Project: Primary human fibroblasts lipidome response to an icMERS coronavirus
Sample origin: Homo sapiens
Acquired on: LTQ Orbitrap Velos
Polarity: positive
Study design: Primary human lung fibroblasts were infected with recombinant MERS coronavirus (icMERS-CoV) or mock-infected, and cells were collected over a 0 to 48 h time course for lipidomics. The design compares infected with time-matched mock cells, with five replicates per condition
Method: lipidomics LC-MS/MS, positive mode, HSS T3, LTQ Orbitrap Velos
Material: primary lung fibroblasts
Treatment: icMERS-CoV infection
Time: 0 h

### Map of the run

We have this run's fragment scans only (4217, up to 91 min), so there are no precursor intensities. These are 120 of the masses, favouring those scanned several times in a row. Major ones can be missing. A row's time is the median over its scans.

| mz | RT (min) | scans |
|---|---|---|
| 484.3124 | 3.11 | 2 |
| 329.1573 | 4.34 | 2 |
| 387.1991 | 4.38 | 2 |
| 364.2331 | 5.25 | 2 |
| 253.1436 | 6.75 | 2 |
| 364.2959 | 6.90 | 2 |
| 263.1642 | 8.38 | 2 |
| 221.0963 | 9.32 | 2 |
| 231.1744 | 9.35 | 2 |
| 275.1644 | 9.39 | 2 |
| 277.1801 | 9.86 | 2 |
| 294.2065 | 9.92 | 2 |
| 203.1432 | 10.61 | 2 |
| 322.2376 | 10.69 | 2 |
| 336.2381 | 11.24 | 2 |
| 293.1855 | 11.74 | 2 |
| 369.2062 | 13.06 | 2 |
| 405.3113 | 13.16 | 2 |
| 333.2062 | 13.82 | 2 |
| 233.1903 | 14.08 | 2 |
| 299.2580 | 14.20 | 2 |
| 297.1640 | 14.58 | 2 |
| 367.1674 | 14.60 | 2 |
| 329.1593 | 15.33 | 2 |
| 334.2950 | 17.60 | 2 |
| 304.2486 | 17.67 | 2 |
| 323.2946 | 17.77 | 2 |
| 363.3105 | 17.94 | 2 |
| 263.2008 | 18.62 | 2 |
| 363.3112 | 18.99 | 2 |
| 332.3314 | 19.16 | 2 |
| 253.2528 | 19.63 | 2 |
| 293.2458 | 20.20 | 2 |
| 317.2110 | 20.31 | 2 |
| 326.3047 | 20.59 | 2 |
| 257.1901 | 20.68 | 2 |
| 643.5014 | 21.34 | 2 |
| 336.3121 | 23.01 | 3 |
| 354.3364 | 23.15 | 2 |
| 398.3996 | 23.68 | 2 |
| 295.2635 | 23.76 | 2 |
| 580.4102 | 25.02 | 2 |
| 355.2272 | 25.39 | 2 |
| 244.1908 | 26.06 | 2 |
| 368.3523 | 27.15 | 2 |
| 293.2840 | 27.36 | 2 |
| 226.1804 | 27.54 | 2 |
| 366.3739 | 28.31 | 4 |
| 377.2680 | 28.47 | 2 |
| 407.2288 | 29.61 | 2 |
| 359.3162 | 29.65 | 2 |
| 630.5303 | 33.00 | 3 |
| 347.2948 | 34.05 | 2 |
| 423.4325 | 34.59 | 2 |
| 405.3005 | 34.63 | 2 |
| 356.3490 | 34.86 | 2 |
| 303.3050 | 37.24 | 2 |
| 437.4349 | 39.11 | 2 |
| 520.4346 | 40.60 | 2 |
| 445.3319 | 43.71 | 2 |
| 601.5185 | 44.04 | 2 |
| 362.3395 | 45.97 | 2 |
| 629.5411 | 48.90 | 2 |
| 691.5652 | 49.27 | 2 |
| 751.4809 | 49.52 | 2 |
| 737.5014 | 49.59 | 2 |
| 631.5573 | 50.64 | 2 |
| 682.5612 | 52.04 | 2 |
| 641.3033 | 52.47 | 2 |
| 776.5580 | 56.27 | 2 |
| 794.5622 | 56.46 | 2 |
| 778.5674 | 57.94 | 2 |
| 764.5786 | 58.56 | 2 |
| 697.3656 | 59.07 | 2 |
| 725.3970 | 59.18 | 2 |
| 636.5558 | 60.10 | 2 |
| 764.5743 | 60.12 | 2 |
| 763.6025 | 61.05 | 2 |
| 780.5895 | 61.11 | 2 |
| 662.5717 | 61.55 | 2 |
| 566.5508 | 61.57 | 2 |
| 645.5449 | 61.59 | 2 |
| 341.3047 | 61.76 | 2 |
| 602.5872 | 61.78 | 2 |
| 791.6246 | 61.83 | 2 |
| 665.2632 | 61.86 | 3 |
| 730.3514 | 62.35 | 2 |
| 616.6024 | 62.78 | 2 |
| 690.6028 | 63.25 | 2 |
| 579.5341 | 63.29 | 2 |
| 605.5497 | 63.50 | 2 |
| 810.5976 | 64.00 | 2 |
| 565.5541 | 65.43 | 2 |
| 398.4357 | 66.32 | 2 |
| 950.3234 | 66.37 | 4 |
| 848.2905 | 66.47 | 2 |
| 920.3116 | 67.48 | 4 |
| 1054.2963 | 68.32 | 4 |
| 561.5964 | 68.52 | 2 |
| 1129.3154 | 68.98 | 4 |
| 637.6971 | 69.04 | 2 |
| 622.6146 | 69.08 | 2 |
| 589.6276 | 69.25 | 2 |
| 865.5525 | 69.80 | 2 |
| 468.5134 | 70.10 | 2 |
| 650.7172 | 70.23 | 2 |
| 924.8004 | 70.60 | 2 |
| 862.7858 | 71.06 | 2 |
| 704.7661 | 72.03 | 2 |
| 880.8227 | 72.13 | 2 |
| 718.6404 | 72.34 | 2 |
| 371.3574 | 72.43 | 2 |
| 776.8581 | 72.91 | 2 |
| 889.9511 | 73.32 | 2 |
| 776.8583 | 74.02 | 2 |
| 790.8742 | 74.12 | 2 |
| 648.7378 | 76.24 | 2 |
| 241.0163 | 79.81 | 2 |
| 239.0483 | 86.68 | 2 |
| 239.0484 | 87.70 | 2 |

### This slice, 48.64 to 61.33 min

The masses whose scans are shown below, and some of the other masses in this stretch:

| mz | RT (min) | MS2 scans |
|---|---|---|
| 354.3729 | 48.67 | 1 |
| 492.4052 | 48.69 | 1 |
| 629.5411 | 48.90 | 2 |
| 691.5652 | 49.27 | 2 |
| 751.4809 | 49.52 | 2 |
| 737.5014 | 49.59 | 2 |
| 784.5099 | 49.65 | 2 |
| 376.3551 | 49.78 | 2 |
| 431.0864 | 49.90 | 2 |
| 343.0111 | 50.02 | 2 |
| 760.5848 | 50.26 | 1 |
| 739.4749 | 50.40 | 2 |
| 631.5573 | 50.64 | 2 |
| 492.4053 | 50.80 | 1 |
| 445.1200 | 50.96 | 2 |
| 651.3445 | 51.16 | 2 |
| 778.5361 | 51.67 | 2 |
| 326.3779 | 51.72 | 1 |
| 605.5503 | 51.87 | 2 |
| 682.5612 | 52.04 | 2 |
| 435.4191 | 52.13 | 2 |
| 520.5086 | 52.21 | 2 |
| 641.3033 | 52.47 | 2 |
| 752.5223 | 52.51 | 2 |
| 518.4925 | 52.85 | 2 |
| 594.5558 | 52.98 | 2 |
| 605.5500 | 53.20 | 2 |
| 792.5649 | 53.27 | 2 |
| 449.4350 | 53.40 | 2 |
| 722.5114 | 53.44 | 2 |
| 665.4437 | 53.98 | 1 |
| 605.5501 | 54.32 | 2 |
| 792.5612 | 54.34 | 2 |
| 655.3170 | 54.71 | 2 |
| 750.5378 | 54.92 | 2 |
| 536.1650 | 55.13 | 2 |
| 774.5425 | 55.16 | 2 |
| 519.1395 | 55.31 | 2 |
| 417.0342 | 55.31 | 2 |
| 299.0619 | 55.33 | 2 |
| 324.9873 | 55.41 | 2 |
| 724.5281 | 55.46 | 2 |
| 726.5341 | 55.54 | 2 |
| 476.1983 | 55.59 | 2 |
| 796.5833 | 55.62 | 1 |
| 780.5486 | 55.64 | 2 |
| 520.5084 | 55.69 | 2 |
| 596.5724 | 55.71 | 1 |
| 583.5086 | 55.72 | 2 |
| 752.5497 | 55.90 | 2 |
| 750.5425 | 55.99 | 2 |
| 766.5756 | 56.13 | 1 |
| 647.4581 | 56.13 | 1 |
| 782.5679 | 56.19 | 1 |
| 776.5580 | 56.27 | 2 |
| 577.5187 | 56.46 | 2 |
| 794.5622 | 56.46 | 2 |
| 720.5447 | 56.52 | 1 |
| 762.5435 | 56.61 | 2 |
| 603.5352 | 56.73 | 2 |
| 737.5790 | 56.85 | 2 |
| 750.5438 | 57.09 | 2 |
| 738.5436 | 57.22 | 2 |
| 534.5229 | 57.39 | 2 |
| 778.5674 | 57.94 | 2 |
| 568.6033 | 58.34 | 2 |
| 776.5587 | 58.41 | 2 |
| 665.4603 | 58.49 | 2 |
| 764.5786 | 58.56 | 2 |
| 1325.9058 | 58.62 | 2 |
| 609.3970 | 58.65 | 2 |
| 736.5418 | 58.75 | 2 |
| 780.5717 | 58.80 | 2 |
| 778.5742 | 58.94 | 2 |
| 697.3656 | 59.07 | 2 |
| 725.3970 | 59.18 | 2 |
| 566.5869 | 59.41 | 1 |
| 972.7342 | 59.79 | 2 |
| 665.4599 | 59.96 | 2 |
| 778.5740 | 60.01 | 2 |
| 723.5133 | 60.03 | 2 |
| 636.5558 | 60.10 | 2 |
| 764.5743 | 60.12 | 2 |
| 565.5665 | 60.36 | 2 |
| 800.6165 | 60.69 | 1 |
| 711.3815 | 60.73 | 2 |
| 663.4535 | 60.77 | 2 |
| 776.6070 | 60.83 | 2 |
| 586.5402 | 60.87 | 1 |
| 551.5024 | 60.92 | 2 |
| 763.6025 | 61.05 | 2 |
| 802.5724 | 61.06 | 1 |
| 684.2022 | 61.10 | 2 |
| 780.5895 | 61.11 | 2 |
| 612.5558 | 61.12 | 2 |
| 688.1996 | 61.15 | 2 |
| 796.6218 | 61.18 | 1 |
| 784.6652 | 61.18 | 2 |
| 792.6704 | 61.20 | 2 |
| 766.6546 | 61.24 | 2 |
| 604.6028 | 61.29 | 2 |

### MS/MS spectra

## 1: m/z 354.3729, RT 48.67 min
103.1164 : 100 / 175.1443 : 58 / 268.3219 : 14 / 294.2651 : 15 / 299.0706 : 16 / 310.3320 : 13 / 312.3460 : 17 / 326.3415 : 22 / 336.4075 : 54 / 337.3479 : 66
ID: Precursor loses C2H4 to 326.3415. Peaks explained: 337.3479 C23H45O+, 326.3415 C21H44NO+. Ion formula probably C23H48NO+.

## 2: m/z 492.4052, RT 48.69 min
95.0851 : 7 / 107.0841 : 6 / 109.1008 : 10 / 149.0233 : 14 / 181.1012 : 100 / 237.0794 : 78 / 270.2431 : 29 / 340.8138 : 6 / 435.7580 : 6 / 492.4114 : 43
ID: Ion formula probably C30H54NO4+. A better scan would help confirm this.

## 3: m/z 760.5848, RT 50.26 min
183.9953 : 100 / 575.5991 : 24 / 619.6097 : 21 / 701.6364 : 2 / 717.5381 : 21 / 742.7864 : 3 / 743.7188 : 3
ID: A weak lead: PC 34:1, C42H82NO8P, [M+H]+.

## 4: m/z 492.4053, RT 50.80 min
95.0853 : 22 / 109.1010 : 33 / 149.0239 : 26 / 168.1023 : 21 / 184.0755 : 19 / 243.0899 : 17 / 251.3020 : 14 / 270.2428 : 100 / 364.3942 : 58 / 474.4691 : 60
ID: Ion formula probably C30H54NO4+.

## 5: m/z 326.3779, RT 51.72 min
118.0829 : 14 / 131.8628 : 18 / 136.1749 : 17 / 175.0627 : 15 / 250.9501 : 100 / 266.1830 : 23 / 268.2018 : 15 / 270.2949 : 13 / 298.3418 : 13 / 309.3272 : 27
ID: Ion formula probably C22H48N+. Much of the strong signal is not assigned to this ion.

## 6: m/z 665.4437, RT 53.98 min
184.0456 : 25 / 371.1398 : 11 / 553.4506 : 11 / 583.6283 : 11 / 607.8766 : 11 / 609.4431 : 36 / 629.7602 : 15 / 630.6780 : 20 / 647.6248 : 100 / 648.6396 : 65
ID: Ion formula probably C39H58FN4O4+. A better scan would help confirm this. Much of the strong signal is not assigned to this ion.

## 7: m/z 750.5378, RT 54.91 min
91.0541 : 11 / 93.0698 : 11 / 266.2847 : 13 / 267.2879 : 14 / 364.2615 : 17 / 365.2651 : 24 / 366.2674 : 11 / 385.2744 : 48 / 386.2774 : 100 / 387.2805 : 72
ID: Low-mass fragments fit 93.0698 C7H9+, 91.0541 C7H7+. Formula: undetermined. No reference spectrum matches.

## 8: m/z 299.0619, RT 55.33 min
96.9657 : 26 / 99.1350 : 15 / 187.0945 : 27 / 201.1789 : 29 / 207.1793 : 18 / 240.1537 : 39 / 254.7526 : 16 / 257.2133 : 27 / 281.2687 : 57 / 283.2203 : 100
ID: Ion formula probably C12H16N2O3PS+. A better scan would help confirm this. Much of the strong signal is not assigned to this ion.

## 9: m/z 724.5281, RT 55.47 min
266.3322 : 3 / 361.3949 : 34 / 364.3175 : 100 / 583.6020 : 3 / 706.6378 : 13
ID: Ion formula C41H75NO7P+; adduct and structure open. A better scan would help confirm this.

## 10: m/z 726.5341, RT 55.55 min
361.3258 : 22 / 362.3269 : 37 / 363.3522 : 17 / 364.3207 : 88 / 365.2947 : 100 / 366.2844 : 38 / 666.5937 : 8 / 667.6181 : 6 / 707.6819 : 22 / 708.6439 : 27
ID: Ion formula probably C41H75NO7P+. The selected precursor is its M+2 isotope peak.

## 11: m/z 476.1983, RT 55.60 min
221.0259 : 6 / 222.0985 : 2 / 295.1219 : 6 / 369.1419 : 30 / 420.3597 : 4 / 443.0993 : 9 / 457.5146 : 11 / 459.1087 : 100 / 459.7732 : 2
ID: Likely siloxane background ion. A better scan would help confirm this.

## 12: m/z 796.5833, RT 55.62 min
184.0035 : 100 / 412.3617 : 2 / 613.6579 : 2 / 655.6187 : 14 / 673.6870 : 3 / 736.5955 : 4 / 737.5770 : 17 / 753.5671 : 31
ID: Ion formula probably C45H83NO8P+. A better scan would help confirm this.

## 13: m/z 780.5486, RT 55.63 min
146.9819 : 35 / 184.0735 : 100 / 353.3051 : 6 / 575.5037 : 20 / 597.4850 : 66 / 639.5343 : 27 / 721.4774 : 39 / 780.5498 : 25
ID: Precursor loses C3H9N to 721.4774. Assigned product ions: 721.4774 C39H71NaO8P+, 353.3051 C22H41O3+, 146.9819 C2H5NaO4P+. Ion formula probably C42H80NNaO8P+.

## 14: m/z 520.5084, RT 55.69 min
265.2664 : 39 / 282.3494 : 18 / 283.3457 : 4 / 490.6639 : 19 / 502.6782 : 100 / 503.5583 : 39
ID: Ion formula probably C34H66NO2+. Much of the strong signal is not assigned to this ion.

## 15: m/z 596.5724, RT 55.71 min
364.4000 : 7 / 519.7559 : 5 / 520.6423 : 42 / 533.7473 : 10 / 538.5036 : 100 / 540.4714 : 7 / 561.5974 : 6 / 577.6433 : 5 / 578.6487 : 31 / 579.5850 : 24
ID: Likely inorganic or metal-containing ion.

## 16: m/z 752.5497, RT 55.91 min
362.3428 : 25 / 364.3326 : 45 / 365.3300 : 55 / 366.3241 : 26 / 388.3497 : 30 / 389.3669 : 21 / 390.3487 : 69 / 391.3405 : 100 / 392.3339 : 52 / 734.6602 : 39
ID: Ion formula probably C43H77NO7P+. The selected precursor is its M+2 isotope peak.

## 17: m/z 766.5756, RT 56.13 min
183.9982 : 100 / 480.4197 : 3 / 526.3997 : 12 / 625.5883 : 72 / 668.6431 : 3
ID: Ion formula probably C44H81NO7P+. A better scan would help confirm this. Much of the strong signal is not assigned to this ion.

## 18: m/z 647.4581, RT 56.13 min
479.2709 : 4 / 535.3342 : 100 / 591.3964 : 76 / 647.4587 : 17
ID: Precursor loses C4H8 to 591.3964. Likely Irgafos 168, CC(C)(C)c1ccc(OP(Oc2ccc(C(C)(C)C)cc2C(C)(C)C)Oc2ccc(C(C)(C)C)cc2C(C)(C)C)c(C(C)(C)C)c1 or a close isomer (C42H63O3P, [M+H]+).
Structure candidates for C42H63O3P [M+H]+, most likely first:
- 0.41 Irgafos 168, CC(C)(C)c1ccc(OP(Oc2ccc(C(C)(C)C)cc2C(C)(C)C)Oc2ccc(C(C)(C)C)cc2C(C)(C)C)c(C(C)(C)C)c1
- 0.59 not listed

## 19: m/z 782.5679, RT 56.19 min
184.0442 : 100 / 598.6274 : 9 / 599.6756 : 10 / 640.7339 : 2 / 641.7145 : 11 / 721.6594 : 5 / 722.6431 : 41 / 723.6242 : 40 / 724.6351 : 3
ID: Ion formula probably C44H81NO8P+. A better scan would help confirm this.

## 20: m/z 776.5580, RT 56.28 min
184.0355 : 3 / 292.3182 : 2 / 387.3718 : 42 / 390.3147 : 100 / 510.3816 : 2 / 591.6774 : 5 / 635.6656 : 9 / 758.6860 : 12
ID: A weak lead: PE 40:5, C45H80NO8P, [M+H-H2O]+.

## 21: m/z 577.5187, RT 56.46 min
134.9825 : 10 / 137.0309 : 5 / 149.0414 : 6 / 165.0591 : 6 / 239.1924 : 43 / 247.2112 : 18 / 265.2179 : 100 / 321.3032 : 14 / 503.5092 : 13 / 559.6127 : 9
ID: Ion formula probably C37H69O4+. A better scan would help confirm this.

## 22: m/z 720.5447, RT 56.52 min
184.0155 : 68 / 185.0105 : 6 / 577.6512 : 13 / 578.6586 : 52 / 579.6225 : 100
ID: Ion formula probably C39H77NO8P+. The selected precursor is its M+2 isotope peak.

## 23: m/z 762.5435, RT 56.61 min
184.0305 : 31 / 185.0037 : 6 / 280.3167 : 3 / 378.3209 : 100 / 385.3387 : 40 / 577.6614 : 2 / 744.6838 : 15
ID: Ion formula probably C44H77NO7P+. A better scan would help confirm this.

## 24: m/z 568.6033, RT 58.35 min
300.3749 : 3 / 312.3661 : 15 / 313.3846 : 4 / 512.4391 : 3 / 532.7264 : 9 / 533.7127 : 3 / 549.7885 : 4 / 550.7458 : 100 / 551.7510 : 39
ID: Ion formula C37H78NO2+; adduct and structure open. A better scan would help confirm this.

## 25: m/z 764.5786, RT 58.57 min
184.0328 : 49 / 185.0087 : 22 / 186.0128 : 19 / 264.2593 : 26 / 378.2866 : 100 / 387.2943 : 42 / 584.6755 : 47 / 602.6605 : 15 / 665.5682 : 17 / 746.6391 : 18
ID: Ion formula probably C41H83NO9P+.

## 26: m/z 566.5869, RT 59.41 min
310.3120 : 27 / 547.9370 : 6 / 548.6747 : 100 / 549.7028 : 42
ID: Ion formula probably C37H76NO2+.

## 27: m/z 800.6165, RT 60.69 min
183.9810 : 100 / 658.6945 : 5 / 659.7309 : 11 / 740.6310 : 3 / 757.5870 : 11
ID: Ion formula probably C45H87NO8P+. A better scan would help confirm this.

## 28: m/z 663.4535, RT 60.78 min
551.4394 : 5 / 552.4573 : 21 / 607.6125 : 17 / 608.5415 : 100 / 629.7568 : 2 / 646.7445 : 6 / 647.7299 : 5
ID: Ion formula C42H64O4P+; adduct and structure open. A better scan would help confirm this. Much of the strong signal is not assigned to this ion.

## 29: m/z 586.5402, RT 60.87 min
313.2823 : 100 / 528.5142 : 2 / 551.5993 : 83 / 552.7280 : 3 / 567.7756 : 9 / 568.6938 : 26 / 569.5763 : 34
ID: Ion formula probably C35H72NO5+. A better scan would help confirm this. Much of the strong signal is not assigned to this ion.

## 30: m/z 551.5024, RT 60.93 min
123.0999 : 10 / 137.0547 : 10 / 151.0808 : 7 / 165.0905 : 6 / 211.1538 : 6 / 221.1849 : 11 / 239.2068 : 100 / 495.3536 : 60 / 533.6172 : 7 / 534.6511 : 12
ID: Ion formula probably C35H67O4+. A better scan would help confirm this. Much of the strong signal is not assigned to this ion.

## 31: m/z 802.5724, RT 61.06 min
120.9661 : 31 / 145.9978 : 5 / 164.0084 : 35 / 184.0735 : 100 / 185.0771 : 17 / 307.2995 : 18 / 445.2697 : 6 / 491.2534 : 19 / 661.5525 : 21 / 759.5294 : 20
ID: Precursor loses C2H8NO4P to 661.5525. Ion formula probably C45H82NNaO7P+.

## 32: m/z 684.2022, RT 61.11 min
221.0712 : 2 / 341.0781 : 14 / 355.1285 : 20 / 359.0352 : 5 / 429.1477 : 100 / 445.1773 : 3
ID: Likely siloxane background ion. A better scan would help confirm this.

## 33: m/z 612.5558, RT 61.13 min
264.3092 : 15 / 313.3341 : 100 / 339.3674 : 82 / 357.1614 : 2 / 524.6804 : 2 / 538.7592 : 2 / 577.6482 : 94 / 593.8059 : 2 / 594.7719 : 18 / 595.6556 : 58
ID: Ion formula probably C37H74NO5+. Much of the strong signal is not assigned to this ion.

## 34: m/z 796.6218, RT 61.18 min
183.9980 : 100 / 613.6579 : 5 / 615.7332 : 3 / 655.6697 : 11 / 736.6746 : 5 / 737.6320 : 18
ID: Ion formula probably C46H87NO7P+. A better scan would help confirm this. Much of the strong signal is not assigned to this ion.

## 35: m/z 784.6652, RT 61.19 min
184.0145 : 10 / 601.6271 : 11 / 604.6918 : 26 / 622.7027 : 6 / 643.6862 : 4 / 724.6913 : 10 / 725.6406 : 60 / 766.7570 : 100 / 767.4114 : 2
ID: Ion formula C46H90NO8+; adduct and structure open. A better scan would help confirm this. Much of the strong signal is not assigned to this ion.

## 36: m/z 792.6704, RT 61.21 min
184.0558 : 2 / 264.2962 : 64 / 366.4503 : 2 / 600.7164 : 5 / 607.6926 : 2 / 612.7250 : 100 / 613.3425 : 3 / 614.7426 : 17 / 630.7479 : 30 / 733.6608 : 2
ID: Ion formula C48H90NO7+; adduct and structure open. A better scan would help confirm this. Much of the strong signal is not assigned to this ion.

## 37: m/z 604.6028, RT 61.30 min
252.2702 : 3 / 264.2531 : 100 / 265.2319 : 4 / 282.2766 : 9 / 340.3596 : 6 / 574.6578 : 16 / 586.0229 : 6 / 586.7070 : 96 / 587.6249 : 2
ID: Ion formula probably C40H78NO2+. Much of the strong signal is not assigned to this ion.

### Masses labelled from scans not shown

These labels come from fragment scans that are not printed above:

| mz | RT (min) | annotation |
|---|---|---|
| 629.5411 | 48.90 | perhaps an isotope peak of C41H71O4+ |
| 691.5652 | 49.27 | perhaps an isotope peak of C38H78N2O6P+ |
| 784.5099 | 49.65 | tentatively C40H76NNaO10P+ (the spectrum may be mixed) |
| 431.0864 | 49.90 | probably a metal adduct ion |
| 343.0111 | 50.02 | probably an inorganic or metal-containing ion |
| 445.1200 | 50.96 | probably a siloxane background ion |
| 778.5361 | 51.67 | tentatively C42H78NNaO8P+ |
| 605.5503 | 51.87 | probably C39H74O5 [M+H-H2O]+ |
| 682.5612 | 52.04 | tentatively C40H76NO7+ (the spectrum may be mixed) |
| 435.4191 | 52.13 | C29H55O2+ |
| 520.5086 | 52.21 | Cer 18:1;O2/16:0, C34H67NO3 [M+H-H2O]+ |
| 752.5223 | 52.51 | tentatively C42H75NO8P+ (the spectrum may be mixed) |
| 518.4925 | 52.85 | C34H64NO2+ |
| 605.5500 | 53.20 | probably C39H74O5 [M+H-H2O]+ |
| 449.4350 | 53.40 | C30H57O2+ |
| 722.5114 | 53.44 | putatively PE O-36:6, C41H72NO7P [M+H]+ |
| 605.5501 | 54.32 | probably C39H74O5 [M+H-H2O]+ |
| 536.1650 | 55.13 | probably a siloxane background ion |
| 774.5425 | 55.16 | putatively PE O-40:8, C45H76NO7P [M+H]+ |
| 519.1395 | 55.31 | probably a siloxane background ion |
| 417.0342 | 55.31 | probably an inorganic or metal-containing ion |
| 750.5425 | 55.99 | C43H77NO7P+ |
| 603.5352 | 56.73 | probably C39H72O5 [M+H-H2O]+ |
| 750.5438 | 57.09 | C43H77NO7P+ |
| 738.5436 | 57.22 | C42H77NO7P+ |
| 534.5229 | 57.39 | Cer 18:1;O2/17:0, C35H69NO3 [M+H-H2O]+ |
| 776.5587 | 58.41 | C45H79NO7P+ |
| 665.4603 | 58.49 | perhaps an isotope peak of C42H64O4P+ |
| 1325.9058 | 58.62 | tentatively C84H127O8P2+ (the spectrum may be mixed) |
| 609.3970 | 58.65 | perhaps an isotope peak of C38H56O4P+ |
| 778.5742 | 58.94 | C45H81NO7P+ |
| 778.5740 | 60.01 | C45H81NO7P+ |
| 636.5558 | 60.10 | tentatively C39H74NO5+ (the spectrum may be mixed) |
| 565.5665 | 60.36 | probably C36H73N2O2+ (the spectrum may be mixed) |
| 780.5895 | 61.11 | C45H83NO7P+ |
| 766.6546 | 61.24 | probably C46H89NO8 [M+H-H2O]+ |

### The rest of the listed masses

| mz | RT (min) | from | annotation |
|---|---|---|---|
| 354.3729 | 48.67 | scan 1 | tentatively C23H48NO+ |
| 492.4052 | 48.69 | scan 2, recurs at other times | tentatively C30H54NO4+ (perhaps background, or a peak's tail) |
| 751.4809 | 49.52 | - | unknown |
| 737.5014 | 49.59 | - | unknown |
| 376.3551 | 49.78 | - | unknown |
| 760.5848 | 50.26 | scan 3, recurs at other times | tentatively PC 34:1, C42H82NO8P [M+H]+ (perhaps background, or a peak's tail) |
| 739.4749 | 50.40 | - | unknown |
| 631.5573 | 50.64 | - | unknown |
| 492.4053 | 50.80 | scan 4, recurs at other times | tentatively C30H54NO4+ (perhaps background, or a peak's tail) |
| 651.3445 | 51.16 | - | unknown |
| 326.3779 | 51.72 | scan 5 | tentatively C22H48N+ (the spectrum may be mixed) |
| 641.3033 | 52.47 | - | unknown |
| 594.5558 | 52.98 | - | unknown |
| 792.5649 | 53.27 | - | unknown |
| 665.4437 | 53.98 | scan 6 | tentatively C39H58FN4O4+ (the spectrum may be mixed) |
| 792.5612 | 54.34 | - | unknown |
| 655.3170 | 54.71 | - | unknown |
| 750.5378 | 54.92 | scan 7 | unknown |
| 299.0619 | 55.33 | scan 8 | tentatively C12H16N2O3PS+ (the spectrum may be mixed) |
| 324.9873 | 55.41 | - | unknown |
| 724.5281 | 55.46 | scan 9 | probably C41H75NO7P+ |
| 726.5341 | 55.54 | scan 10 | perhaps an isotope peak of C41H75NO7P+ |
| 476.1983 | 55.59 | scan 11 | probably a siloxane background ion |
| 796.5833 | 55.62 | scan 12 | tentatively C45H83NO8P+ |
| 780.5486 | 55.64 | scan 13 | tentatively C42H80NNaO8P+ |
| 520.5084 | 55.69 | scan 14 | tentatively C34H66NO2+ (the spectrum may be mixed) |
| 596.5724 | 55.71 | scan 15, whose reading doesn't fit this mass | unknown |
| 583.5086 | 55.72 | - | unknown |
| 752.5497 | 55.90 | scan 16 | perhaps an isotope peak of C43H77NO7P+ |
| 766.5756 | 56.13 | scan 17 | tentatively C44H81NO7P+ (the spectrum may be mixed) |
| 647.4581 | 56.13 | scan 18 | likely Irgafos 168 or an isomer, C42H63O3P [M+H]+, usually a lab contaminant |
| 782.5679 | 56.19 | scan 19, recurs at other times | tentatively C44H81NO8P+ (perhaps background, or a peak's tail) |
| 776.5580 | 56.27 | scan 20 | tentatively PE 40:5, C45H80NO8P [M+H-H2O]+ |
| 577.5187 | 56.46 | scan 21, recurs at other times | tentatively C37H69O4+ (perhaps background, or a peak's tail) |
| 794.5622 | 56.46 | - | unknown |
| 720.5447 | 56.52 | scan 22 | perhaps an isotope peak of C39H77NO8P+ |
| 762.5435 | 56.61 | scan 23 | tentatively C44H77NO7P+ |
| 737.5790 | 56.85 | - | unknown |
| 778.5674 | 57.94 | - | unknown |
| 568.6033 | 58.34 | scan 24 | probably C37H78NO2+ |
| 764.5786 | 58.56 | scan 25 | tentatively C41H83NO9P+ |
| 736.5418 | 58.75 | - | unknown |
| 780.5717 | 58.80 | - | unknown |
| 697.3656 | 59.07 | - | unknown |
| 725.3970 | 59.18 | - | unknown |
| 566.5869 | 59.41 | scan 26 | tentatively C37H76NO2+ |
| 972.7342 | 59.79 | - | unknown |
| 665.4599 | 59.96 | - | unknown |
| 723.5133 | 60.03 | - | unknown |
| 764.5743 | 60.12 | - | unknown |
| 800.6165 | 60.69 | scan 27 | tentatively C45H87NO8P+ |
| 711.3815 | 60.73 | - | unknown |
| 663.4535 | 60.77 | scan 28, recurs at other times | probably C42H64O4P+ (the spectrum may be mixed) (perhaps background, or a peak's tail) |
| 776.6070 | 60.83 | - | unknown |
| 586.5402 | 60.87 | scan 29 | tentatively C35H72NO5+ (the spectrum may be mixed) |
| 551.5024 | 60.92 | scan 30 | tentatively C35H67O4+ (the spectrum may be mixed) |
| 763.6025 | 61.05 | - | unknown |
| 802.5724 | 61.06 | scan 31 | tentatively C45H82NNaO7P+ |
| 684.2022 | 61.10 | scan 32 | probably a siloxane background ion |
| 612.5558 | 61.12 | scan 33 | tentatively C37H74NO5+ (the spectrum may be mixed) |
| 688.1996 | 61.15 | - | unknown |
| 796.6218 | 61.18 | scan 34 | tentatively C46H87NO7P+ (the spectrum may be mixed) |
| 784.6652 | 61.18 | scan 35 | probably C46H90NO8+ (the spectrum may be mixed) |
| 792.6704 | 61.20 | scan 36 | probably C48H90NO7+ (the spectrum may be mixed) |
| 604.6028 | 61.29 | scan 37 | tentatively C40H78NO2+ (the spectrum may be mixed) |